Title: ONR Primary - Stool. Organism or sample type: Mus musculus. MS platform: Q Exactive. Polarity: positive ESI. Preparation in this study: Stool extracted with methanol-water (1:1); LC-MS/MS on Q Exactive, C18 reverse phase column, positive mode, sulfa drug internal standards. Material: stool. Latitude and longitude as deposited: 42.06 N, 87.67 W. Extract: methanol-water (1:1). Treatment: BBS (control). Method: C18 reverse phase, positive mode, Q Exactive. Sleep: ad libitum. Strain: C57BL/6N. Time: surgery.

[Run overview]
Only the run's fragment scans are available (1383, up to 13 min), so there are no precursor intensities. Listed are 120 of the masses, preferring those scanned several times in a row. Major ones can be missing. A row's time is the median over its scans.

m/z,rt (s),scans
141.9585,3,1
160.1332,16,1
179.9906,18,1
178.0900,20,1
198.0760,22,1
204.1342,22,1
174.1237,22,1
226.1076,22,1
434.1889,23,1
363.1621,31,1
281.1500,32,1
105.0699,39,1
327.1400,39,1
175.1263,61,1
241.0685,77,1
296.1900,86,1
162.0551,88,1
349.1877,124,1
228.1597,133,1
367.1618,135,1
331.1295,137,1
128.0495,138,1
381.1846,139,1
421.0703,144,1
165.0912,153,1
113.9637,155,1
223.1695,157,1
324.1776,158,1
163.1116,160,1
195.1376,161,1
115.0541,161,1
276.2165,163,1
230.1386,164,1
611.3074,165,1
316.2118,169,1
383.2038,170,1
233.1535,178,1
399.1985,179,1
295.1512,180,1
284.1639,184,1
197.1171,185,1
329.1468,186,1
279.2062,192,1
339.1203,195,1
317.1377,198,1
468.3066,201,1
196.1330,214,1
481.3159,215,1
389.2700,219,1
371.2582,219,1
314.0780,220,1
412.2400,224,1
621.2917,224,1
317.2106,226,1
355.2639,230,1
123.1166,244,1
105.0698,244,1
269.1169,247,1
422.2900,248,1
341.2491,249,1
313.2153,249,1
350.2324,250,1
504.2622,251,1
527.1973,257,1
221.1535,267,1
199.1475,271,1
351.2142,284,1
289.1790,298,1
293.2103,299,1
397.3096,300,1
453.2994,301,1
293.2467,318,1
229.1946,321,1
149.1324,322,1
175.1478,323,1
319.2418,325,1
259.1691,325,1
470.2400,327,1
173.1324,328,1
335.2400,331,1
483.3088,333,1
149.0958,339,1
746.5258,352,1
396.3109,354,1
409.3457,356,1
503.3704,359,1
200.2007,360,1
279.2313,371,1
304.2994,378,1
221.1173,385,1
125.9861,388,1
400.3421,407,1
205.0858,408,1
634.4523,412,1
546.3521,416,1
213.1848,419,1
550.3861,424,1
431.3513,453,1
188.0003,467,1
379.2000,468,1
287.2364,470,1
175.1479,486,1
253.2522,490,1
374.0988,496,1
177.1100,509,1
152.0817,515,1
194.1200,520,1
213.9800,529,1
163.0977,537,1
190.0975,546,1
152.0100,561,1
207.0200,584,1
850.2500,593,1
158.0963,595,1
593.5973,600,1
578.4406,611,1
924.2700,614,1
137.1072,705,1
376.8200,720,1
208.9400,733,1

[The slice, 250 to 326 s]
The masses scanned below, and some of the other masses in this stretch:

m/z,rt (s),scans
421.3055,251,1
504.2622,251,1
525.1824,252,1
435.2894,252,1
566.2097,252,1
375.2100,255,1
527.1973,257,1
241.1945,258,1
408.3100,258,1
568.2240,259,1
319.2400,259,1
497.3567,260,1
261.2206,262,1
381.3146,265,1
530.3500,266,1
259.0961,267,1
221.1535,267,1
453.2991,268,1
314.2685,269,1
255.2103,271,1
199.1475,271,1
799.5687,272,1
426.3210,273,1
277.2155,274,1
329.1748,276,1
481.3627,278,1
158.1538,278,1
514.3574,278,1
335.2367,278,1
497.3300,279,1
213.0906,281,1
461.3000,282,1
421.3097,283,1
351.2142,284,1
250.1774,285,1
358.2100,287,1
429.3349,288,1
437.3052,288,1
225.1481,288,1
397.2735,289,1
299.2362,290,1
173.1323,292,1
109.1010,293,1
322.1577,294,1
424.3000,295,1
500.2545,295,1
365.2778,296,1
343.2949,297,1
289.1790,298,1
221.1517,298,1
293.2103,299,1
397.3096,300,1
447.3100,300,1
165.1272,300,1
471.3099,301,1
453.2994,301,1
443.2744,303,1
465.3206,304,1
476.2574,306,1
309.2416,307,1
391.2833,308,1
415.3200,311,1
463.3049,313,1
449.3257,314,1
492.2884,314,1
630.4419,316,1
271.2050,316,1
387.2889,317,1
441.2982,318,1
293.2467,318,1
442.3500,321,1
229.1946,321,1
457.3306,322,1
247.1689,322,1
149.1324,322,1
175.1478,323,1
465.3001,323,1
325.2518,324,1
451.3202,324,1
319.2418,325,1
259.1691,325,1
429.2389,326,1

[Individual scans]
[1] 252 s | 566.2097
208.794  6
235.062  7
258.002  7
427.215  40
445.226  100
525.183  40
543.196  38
Ion formula probably C31H33O10+. The selected precursor is its M+1 isotope peak.

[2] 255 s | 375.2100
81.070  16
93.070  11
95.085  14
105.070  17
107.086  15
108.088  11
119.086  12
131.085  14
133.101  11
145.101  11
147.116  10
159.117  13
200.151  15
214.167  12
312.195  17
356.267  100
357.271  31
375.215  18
By mass alone: 159.117 C12H15+, 147.116 C11H15+, 145.101 C11H13+, 133.101 C10H13+, 131.085 C10H11+, 119.086 C9H11+, 107.086 C8H11+, 105.070 C8H9+, 95.085 C7H11+, 93.070 C7H9+, 81.070 C6H9+.

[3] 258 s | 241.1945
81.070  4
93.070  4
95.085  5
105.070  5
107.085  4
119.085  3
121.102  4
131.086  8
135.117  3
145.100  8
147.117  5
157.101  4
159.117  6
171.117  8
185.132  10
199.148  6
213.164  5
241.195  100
Likely formula C18H28O2 ([M+H-2H2O]+, ion C18H25+).
Structure candidates, most likely first:
19 norandrosterone, CC12CCC3C4CCC(O)CC4CCC3C1CCC2=O as [M+H-2H2O]+ 0.26
CC1=C2CCC3C4=C(CCC3C2CC1)CC(O)CC4 as [M+H-H2O]+ 0.08
CC12CCC3C4=C(CCCC4)CCC3C1CCC2=O as [M+H-H2O]+ 0.03
other 0.63
Peak assignments:
241.195 = C18H25+ precursor
213.164 = C16H21+ (C2H4 lost)
199.148 = C15H19+ (C3H6 lost)
185.132 = C14H17+ (C4H8 lost)
171.117 = C13H15+ (C5H10 lost)
159.117 = C12H15+ (C6H10 lost)
157.101 = C12H13+ (C6H12 lost)
147.117 = C11H15+ (C7H10 lost)
145.100 = C11H13+ (C7H12 lost)
135.117 = C10H15+ (C8H10 lost)
131.086 = C10H11+ (C8H14 lost)
121.102 = C9H13+ (C9H12 lost)
119.085 = C9H11+ (C9H14 lost)
107.085 = C8H11+ (C10H14 lost)
105.070 = C8H9+ (C10H16 lost)
95.085 = C7H11+ (C11H14 lost)
93.070 = C7H9+ (C11H16 lost)
81.070 = C6H9+ (C12H16 lost)

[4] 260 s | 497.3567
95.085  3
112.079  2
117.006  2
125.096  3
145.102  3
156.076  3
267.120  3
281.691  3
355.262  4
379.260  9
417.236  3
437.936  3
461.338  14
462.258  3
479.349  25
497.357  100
Ion formula probably C27H49N2O6+. This scan alone may not settle the call.
Peak assignments:
497.357 = C27H49N2O6+ precursor
479.349 = C27H47N2O5+ (H2O lost)
461.338 = C27H45N2O4+ (2 H2O lost)
379.260 = C21H35N2O4+ (C6H14O2 lost)
355.262 = C24H35O2+
145.102 = C11H13+
125.096 = C8H13O+
95.085 = C7H11+

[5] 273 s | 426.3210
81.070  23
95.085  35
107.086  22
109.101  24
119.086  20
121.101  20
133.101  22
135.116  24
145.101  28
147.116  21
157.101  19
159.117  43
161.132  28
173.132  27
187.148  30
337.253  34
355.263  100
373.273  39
Likely formula C24H40O5 ([M+NH4]+, ion C24H44NO5+). Class: Steroids and steroid derivatives.
Peak assignments:
373.273 = C24H37O3+ (2 H2O + NH3 lost)
355.263 = C24H35O2+
337.253 = C24H33O+
187.148 = C14H19+
173.132 = C13H17+
161.132 = C12H17+
159.117 = C12H15+
157.101 = C12H13+
147.116 = C11H15+
145.101 = C11H13+
135.116 = C10H15+
133.101 = C10H13+
121.101 = C9H13+
119.086 = C9H11+
109.101 = C8H13+
107.086 = C8H11+
95.085 = C7H11+
81.070 = C6H9+

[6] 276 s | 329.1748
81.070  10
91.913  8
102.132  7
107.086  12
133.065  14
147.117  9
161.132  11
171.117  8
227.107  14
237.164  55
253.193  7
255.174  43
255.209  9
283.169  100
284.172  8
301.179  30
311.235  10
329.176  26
The ion is C20H25O4+.
Peak assignments:
329.176 = C20H25O4+ precursor
301.179 = C19H25O3+ (CO lost)
283.169 = C19H23O2+ (CH2O2 lost)
255.174 = C18H23O+ (C2H2O3 lost)
237.164 = C18H21+ (C2H4O4 lost)
227.107 = C15H15O2+ (C5H10O2 lost)
171.117 = C13H15+ (C7H10O4 lost)
161.132 = C12H17+ (C8H8O4 lost)
147.117 = C11H15+ (C9H10O4 lost)
133.065 = C9H9O+ (C11H16O3 lost)
107.086 = C8H11+
81.070 = C6H9+

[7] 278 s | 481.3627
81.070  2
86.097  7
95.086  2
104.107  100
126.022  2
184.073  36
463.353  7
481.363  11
By mass alone: 104.107 C5H14NO+, 86.097 C5H12N+. Often a marker: 104.107 (choline); isomers are possible.

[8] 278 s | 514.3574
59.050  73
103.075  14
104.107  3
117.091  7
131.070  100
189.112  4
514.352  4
Likely formula C24H48O10 ([M+NH4]+, ion C24H52NO10+).
Structure candidates for C24H48O10 [M+NH4]+, most likely first:
CC(O)COC(C)COC(C)COC(C)COC(C)COC(C)COC(C)COC(C)C(=O)O (in silico) 0.16
CC(O)COC(C)COC(C)COC(C)C(=O)OC(C)COC(C)COC(C)COC(C)CO 0.08
CC(O)COC(C)COC(C)COC(C)COC(C)COC(C)COC(C)COCCC(=O)O 0.04
other 0.72
Peak assignments:
514.352 = C24H52NO10+ precursor
131.070 = C6H11O3+
117.091 = C6H13O2+
103.075 = C5H11O2+
59.050 = C3H7O+

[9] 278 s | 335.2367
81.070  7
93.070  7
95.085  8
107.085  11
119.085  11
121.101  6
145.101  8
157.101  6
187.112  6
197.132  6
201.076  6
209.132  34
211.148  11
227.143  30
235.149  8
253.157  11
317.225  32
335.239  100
The ion is C24H31O+. Class: Steroids and steroid derivatives.
Peak assignments:
335.239 = C24H31O+ precursor
317.225 = C24H29+ (H2O lost)
253.157 = C18H21O+ (C6H10 lost)
235.149 = C18H19+ (C6H12O lost)
227.143 = C16H19O+ (C8H12 lost)
211.148 = C16H19+ (C8H12O lost)
209.132 = C16H17+ (C8H14O lost)
197.132 = C15H17+ (C9H14O lost)
187.112 = C13H15O+ (C11H16 lost)
157.101 = C12H13+ (C12H18O lost)
145.101 = C11H13+ (C13H18O lost)
121.101 = C9H13+
119.085 = C9H11+
107.085 = C8H11+
95.085 = C7H11+
93.070 = C7H9+
81.070 = C6H9+

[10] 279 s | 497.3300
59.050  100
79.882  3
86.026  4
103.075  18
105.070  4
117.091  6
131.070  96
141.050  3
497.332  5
Elutes with scan 8, and the two masses fit one molecule, C24H48O10, as [M+NH4]+ there and [M+H]+ here. So this ion is probably C24H49O10+.
Peak assignments:
497.332 = C24H49O10+ precursor
131.070 = C6H11O3+
117.091 = C6H13O2+
105.070 = C8H9+
103.075 = C5H11O2+
59.050 = C3H7O+

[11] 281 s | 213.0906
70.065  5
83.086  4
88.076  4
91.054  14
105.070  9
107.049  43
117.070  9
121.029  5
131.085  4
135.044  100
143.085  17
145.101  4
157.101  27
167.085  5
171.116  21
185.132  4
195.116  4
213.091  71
The ion is C14H13O2+.
Peak assignments:
213.091 = C14H13O2+ precursor
167.085 = C13H11+ (CH2O2 lost)
157.101 = C12H13+ (C2O2 lost)
143.085 = C11H11+ (C3H2O2 lost)
135.044 = C8H7O2+ (C6H6 lost)
131.085 = C10H11+ (C4H2O2 lost)
121.029 = C7H5O2+ (C7H8 lost)
117.070 = C9H9+ (C5H4O2 lost)
107.049 = C7H7O+ (C7H6O lost)
105.070 = C8H9+ (C6H4O2 lost)
91.054 = C7H7+ (C7H6O2 lost)

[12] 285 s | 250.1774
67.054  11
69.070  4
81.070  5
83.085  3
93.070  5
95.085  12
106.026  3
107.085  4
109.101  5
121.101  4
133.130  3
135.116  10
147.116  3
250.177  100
The ion is C13H25NNaO2+. Another ion of the same compound would help confirm this.
Peak assignments:
250.177 = C13H25NNaO2+ precursor
147.116 = C11H15+
135.116 = C10H15+
121.101 = C9H13+
109.101 = C8H13+ (C5H12NNaO2 lost)
107.085 = C8H11+
106.026 = C4H5NNaO+ (C9H20O lost)
95.085 = C7H11+ (C6H14NNaO2 lost)
93.070 = C7H9+
83.085 = C6H11+ (C7H14NNaO2 lost)
81.070 = C6H9+ (C7H16NNaO2 lost)
69.070 = C5H9+ (C8H16NNaO2 lost)
67.054 = C5H7+ (C8H18NNaO2 lost)

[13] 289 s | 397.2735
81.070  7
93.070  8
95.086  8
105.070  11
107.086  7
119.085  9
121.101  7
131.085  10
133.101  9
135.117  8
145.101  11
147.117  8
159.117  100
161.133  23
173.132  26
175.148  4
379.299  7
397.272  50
Ion formula probably C26H37O3+.
Peak assignments:
397.272 = C26H37O3+ precursor
175.148 = C13H19+
173.132 = C13H17+
161.133 = C12H17+
159.117 = C12H15+
147.117 = C11H15+
145.101 = C11H13+
135.117 = C10H15+
133.101 = C10H13+
131.085 = C10H11+
121.101 = C9H13+
119.085 = C9H11+
107.086 = C8H11+
105.070 = C8H9+
95.086 = C7H11+
93.070 = C7H9+
81.070 = C6H9+

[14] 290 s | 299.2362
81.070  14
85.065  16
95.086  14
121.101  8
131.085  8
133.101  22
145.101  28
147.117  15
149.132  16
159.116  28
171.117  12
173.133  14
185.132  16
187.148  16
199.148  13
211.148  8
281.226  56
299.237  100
The ion is C21H31O+. Class: Steroids and steroid derivatives.
Structure candidates for C21H32O2 [M+H-H2O]+, most likely first:
5beta-pregnan-3,20-dione, CC(=O)C1CCC2C3CCC4CC(=O)CCC4(C)C3CCC12C 0.22
CC(=O)C1CCC2C3CC=C4CCCCC4(C)C3C(O)CC12C 0.07
CC(=O)C1CCC2C3CCC4CC=CCC4(C)C3CC(O)C12C (in silico) 0.03
other 0.68
Peak assignments:
299.237 = C21H31O+ precursor
281.226 = C21H29+ (H2O lost)
211.148 = C16H19+ (C5H12O lost)
199.148 = C15H19+ (C6H12O lost)
187.148 = C14H19+ (C7H12O lost)
185.132 = C14H17+ (C7H14O lost)
173.133 = C13H17+ (C8H14O lost)
171.117 = C13H15+ (C8H16O lost)
159.116 = C12H15+ (C9H16O lost)
149.132 = C11H17+ (C10H14O lost)
147.117 = C11H15+ (C10H16O lost)
145.101 = C11H13+ (C10H18O lost)
133.101 = C10H13+ (C11H18O lost)
131.085 = C10H11+ (C11H20O lost)
121.101 = C9H13+ (C12H18O lost)
95.086 = C7H11+
85.065 = C5H9O+
81.070 = C6H9+

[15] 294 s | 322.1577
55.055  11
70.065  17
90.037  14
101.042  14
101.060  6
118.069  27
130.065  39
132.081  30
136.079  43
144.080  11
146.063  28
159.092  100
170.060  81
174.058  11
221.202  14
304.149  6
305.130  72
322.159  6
By mass alone: 159.092 C10H11N2+, 144.080 C10H10N+, 132.081 C9H10N+, 130.065 C9H8N+, 101.060 C5H9O2+, 70.065 C4H8N+, 55.055 C4H7+. Often a marker: 159.092 (tryptophan immonium), 130.065 (indole methylene), 70.065 (proline immonium); isomers are possible.

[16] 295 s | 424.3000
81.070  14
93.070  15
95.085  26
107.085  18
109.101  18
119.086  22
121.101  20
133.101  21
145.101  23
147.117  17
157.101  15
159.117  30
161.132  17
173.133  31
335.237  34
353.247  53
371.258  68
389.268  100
By mass alone: 173.133 C13H17+, 161.132 C12H17+, 159.117 C12H15+, 157.101 C12H13+, 147.117 C11H15+, 145.101 C11H13+, 133.101 C10H13+, 121.101 C9H13+, 119.086 C9H11+, 109.101 C8H13+, 107.085 C8H11+, 95.085 C7H11+, 93.070 C7H9+, 81.070 C6H9+.

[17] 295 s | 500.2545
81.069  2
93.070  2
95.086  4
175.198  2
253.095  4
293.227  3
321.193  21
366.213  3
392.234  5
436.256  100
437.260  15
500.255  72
Tentative formulas, best first: C25H39N3NaO4S+, score 0.13.

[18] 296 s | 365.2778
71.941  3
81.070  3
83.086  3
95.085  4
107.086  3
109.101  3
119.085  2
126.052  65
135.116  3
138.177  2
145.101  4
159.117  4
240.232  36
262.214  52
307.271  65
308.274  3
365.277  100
Lauramidopropyl betaine, CCCCCCCCCCCC(=O)NCCC[N+](C)(C)CC(=O)[O-] or a close isomer (C19H38N2O3, [M+Na]+). Class: Carboxylic acids and derivatives.
Peak assignments:
365.277 = C19H38N2NaO3+ precursor
307.271 = C17H36N2NaO+ (C2H2O2 lost)
262.214 = C15H29NNaO+ (C4H9NO2 lost)
240.232 = C15H30NO+ (C4H8NNaO2 lost)
159.117 = C12H15+
145.101 = C11H13+
135.116 = C10H15+
126.052 = C4H9NNaO2+
107.086 = C8H11+
95.085 = C7H11+
83.086 = C6H11+
81.070 = C6H9+

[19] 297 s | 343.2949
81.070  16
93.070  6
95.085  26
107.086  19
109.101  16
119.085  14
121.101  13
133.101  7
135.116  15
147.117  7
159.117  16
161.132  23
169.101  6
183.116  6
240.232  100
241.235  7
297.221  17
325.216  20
Comes out with scan 18, and together they fit one molecule, C19H38N2O3, as [M+Na]+ there and [M+H]+ here. So this ion is probably C19H39N2O3+.
Peak assignments:
240.232 = C15H30NO+ (C4H9NO2 lost)
183.116 = C14H15+
169.101 = C13H13+
161.132 = C12H17+
159.117 = C12H15+
147.117 = C11H15+
135.116 = C10H15+
133.101 = C10H13+
121.101 = C9H13+
119.085 = C9H11+
109.101 = C8H13+
107.086 = C8H11+
95.085 = C7H11+
93.070 = C7H9+
81.070 = C6H9+

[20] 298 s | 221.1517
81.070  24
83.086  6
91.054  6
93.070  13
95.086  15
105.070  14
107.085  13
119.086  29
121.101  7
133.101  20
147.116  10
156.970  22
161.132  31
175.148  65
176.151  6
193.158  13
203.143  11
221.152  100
By mass alone: 161.132 C12H17+, 147.116 C11H15+, 133.101 C10H13+, 121.101 C9H13+, 107.085 C8H11+, 105.070 C8H9+, 95.086 C7H11+, 93.070 C7H9+, 91.054 C7H7+, 83.086 C6H11+, 81.070 C6H9+.

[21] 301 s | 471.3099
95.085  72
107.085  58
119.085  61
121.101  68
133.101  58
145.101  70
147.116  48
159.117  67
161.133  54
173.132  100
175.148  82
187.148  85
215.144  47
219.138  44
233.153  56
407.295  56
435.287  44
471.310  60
Level 3: related to the [M+H-H2O]+ ion of Arjungenin, CC1(C)CCC2(C(=O)O)CCC3(C)C(=CCC4C5(C)CC(O)C(O)C(C)(CO)C5CCC43C)C2C1O, with -CH4 (-16.0313 Da). That gives C29H43O5+. Treat the relationship as a lead only.
Peak assignments:
471.310 = C29H43O5+ precursor
435.287 = C29H39O3+ (2 H2O lost)
219.138 = C14H19O2+
187.148 = C14H19+
175.148 = C13H19+
173.132 = C13H17+
161.133 = C12H17+
159.117 = C12H15+
147.116 = C11H15+
145.101 = C11H13+
133.101 = C10H13+
121.101 = C9H13+
119.085 = C9H11+
107.085 = C8H11+
95.085 = C7H11+

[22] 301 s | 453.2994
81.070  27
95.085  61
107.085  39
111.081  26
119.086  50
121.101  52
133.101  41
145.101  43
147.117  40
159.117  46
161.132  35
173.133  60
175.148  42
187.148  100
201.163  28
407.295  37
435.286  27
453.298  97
The ion is C29H41O4+.
Peak assignments:
453.298 = C29H41O4+ precursor
407.295 = C28H39O2+ (CH2O2 lost)
201.163 = C15H21+
187.148 = C14H19+
175.148 = C13H19+
173.133 = C13H17+
161.132 = C12H17+
159.117 = C12H15+
147.117 = C11H15+
145.101 = C11H13+
133.101 = C10H13+
121.101 = C9H13+
119.086 = C9H11+
111.081 = C7H11O+
107.085 = C8H11+
95.085 = C7H11+
81.070 = C6H9+

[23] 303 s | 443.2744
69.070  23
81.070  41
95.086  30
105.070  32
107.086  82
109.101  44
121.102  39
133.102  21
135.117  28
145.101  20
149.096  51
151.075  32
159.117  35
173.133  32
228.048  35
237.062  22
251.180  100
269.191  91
By mass alone: 173.133 C13H17+, 159.117 C12H15+, 149.096 C10H13O+, 145.101 C11H13+, 135.117 C10H15+, 133.102 C10H13+, 121.102 C9H13+, 109.101 C8H13+, 107.086 C8H11+, 105.070 C8H9+, 95.086 C7H11+, 81.070 C6H9+, 69.070 C5H9+.

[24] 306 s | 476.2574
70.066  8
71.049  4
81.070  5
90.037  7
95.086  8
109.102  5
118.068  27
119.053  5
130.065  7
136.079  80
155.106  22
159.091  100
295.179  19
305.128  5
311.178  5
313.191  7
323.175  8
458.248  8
Likely formula C25H37N3O4S ([M+H]+, ion C25H38N3O4S+). Class: Carboxylic acids and derivatives.
Peak assignments:
458.248 = C25H36N3O3S+ (H2O lost)
323.175 = C20H23N2O2+
313.191 = C19H25N2O2+ (C6H13NO2S lost)
295.179 = C19H23N2O+ (C6H15NO3S lost)
159.091 = C10H11N2+
155.106 = C9H15O2+
136.079 = C5H14NOS+
130.065 = C9H8N+
119.053 = C5H11OS+
118.068 = C5H12NS+
109.102 = C8H13+
95.086 = C7H11+
90.037 = C3H8NS+
81.070 = C6H9+
71.049 = C4H7O+
70.066 = C4H8N+

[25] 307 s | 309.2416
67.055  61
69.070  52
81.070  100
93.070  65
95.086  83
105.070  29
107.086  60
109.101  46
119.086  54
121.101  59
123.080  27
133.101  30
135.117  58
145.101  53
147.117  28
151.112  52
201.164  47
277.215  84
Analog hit: FA 18:3;O | [M+H]+ | delta +14.0157 | +CH2. Likely C19H32O3, observed as [M+H]+. Probably one more CH2 (methylated form or homolog); the site is not known. The formula is firmer than the structure.
Peak assignments:
277.215 = C18H29O2+ (CH4O lost)
151.112 = C10H15O+ (C9H18O2 lost)
147.117 = C11H15+ (C8H18O3 lost)
145.101 = C11H13+
135.117 = C10H15+ (C9H18O3 lost)
133.101 = C10H13+ (C9H20O3 lost)
123.080 = C8H11O+ (C11H22O2 lost)
121.101 = C9H13+ (C10H20O3 lost)
119.086 = C9H11+ (C10H22O3 lost)
109.101 = C8H13+
107.086 = C8H11+
105.070 = C8H9+
95.086 = C7H11+
93.070 = C7H9+
81.070 = C6H9+
69.070 = C5H9+
67.055 = C5H7+

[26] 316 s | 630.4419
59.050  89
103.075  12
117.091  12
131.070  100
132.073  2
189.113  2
Likely formula C30H60O12 ([M+NH4]+, ion C30H64NO12+).
Structure candidates for C30H60O12 [M+NH4]+, most likely first:
CC(O)COC(C)COC(C)COC(C)COC(C)COC(C)COC(C)COC(C)COC(C)COC(C)C(=O)O (in silico) 0.11
CC(O)COC(C)COC(C)COC(C)COC(C)COC(C)COC(C)COC(C)COC(C)COCCC(=O)O 0.04
other 0.85
Peak assignments:
131.070 = C6H11O3+
117.091 = C6H13O2+
103.075 = C5H11O2+
59.050 = C3H7O+

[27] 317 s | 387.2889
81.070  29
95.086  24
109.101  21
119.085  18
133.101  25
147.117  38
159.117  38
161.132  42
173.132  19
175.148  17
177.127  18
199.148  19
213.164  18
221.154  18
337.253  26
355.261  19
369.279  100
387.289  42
The ion is C25H39O3+. Class: Steroids and steroid derivatives.
Peak assignments:
387.289 = C25H39O3+ precursor
369.279 = C25H37O2+ (H2O lost)
337.253 = C24H33O+
221.154 = C14H21O2+ (C11H18O lost)
213.164 = C16H21+ (C9H18O3 lost)
199.148 = C15H19+ (C10H20O3 lost)
177.127 = C12H17O+
175.148 = C13H19+
173.132 = C13H17+
161.132 = C12H17+
159.117 = C12H15+
147.117 = C11H15+
133.101 = C10H13+
119.085 = C9H11+
109.101 = C8H13+
95.086 = C7H11+
81.070 = C6H9+

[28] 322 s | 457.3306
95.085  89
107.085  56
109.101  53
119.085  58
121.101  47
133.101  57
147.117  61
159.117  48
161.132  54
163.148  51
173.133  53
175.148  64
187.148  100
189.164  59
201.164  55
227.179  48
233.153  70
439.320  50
Level 3: related to the [M+H]+ ion of Platanic acid, CC(=O)C1CCC2(C(=O)O)CCC3(C)C(CCC4C5(C)CCC(O)C(C)(C)C5CCC43C)C12, with -H2 (-2.0157 Da). Ion C29H45O4+, neutral C29H44O4. Probably two fewer hydrogens (one more ring or double bond); the site is not known. Treat the relationship as a lead only.
Peak assignments:
439.320 = C29H43O3+ (H2O lost)
233.153 = C15H21O2+
201.164 = C15H21+
189.164 = C14H21+
187.148 = C14H19+
175.148 = C13H19+
173.133 = C13H17+
163.148 = C12H19+
161.132 = C12H17+
159.117 = C12H15+
147.117 = C11H15+
133.101 = C10H13+
121.101 = C9H13+
119.085 = C9H11+
109.101 = C8H13+
107.085 = C8H11+
95.085 = C7H11+

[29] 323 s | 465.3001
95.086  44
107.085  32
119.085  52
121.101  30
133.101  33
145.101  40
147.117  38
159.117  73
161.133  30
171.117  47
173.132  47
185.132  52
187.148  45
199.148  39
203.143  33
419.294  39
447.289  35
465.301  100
The ion is C30H41O4+.
Peak assignments:
465.301 = C30H41O4+ precursor
447.289 = C30H39O3+ (H2O lost)
419.294 = C29H39O2+ (CH2O2 lost)
203.143 = C14H19O+
199.148 = C15H19+
187.148 = C14H19+
185.132 = C14H17+
173.132 = C13H17+
171.117 = C13H15+
161.133 = C12H17+
159.117 = C12H15+
147.117 = C11H15+
145.101 = C11H13+
133.101 = C10H13+
121.101 = C9H13+
119.085 = C9H11+
107.085 = C8H11+
95.086 = C7H11+

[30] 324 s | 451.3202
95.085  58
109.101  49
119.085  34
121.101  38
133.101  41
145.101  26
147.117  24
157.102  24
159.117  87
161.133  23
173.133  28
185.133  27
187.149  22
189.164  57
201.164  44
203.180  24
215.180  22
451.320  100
The ion is C30H43O3+.
Peak assignments:
451.320 = C30H43O3+ precursor
215.180 = C16H23+
203.180 = C15H23+
201.164 = C15H21+
189.164 = C14H21+
187.149 = C14H19+
185.133 = C14H17+
173.133 = C13H17+
161.133 = C12H17+
159.117 = C12H15+
157.102 = C12H13+
147.117 = C11H15+
145.101 = C11H13+
133.101 = C10H13+
121.101 = C9H13+
119.085 = C9H11+
109.101 = C8H13+
95.085 = C7H11+

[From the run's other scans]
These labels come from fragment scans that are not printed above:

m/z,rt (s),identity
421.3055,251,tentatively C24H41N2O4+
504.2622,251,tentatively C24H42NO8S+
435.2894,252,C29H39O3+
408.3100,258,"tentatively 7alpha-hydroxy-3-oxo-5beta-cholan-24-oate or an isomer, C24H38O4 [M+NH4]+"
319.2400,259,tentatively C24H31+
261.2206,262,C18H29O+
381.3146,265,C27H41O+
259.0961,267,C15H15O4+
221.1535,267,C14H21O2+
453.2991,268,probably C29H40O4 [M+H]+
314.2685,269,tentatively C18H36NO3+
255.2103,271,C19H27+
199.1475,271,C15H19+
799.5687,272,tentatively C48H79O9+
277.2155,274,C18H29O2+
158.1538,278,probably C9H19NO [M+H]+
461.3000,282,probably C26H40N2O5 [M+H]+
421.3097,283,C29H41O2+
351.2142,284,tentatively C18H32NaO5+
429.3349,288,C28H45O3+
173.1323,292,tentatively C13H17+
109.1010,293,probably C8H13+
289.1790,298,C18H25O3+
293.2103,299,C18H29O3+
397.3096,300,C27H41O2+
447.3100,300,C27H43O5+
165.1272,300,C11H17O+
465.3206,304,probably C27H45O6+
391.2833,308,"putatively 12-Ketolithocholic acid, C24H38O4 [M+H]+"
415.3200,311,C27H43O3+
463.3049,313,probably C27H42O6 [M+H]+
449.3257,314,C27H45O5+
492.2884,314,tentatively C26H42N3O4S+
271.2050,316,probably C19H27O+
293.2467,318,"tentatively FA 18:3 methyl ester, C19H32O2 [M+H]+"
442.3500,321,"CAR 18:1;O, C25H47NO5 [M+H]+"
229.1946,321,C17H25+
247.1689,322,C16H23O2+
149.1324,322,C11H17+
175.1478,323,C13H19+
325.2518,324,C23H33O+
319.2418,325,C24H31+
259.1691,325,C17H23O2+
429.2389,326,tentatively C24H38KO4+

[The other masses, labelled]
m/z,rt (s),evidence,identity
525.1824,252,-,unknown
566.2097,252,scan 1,perhaps an isotope peak of C31H33O10+
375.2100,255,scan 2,unknown
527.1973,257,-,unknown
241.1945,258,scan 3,probably C18H28O2 [M+H-2H2O]+
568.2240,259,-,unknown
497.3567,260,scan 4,tentatively C27H49N2O6+
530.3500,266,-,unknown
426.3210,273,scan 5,probably C24H40O5 [M+NH4]+
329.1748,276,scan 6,C20H25O4+
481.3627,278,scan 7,unknown
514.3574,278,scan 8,probably C24H48O10 [M+NH4]+
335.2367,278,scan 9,C24H31O+
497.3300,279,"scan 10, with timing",probably [M+H]+ of the molecule that gives 514.3574 (C24H48O10)
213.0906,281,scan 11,C14H13O2+
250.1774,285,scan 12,probably C13H25NNaO2+
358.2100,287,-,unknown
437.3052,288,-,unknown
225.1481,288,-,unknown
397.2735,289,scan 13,tentatively C26H37O3+
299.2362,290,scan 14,C21H31O+
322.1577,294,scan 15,unknown
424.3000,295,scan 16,unknown
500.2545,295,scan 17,unknown
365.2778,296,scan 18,"Lauramidopropyl betaine or an isomer, C19H38N2O3 [M+Na]+, usually a lab contaminant"
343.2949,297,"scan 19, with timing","probably [M+H]+ of the molecule that gives 365.2778 (Lauramidopropyl betaine or an isomer), usually a lab contaminant"
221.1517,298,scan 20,unknown
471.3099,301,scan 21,C29H43O5+
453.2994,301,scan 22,C29H41O4+
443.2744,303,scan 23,unknown
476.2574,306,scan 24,probably C25H37N3O4S [M+H]+
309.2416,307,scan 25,probably C19H32O3 [M+H]+
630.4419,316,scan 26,probably C30H60O12 [M+NH4]+
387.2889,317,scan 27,C25H39O3+
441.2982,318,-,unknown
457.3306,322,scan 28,probably C29H44O4 [M+H]+
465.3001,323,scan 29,C30H41O4+
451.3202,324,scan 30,C30H43O3+

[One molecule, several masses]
- At 278 s, 2 masses probably come from one molecule, C24H48O10: 514.3574 [M+NH4]+ and 497.3300 [M+H]+.
- At 296 s, 2 masses probably come from one molecule, Lauramidopropyl betaine or an isomer (C19H38N2O3), usually a lab contaminant: 365.2778 [M+Na]+ and 343.2949 [M+H]+.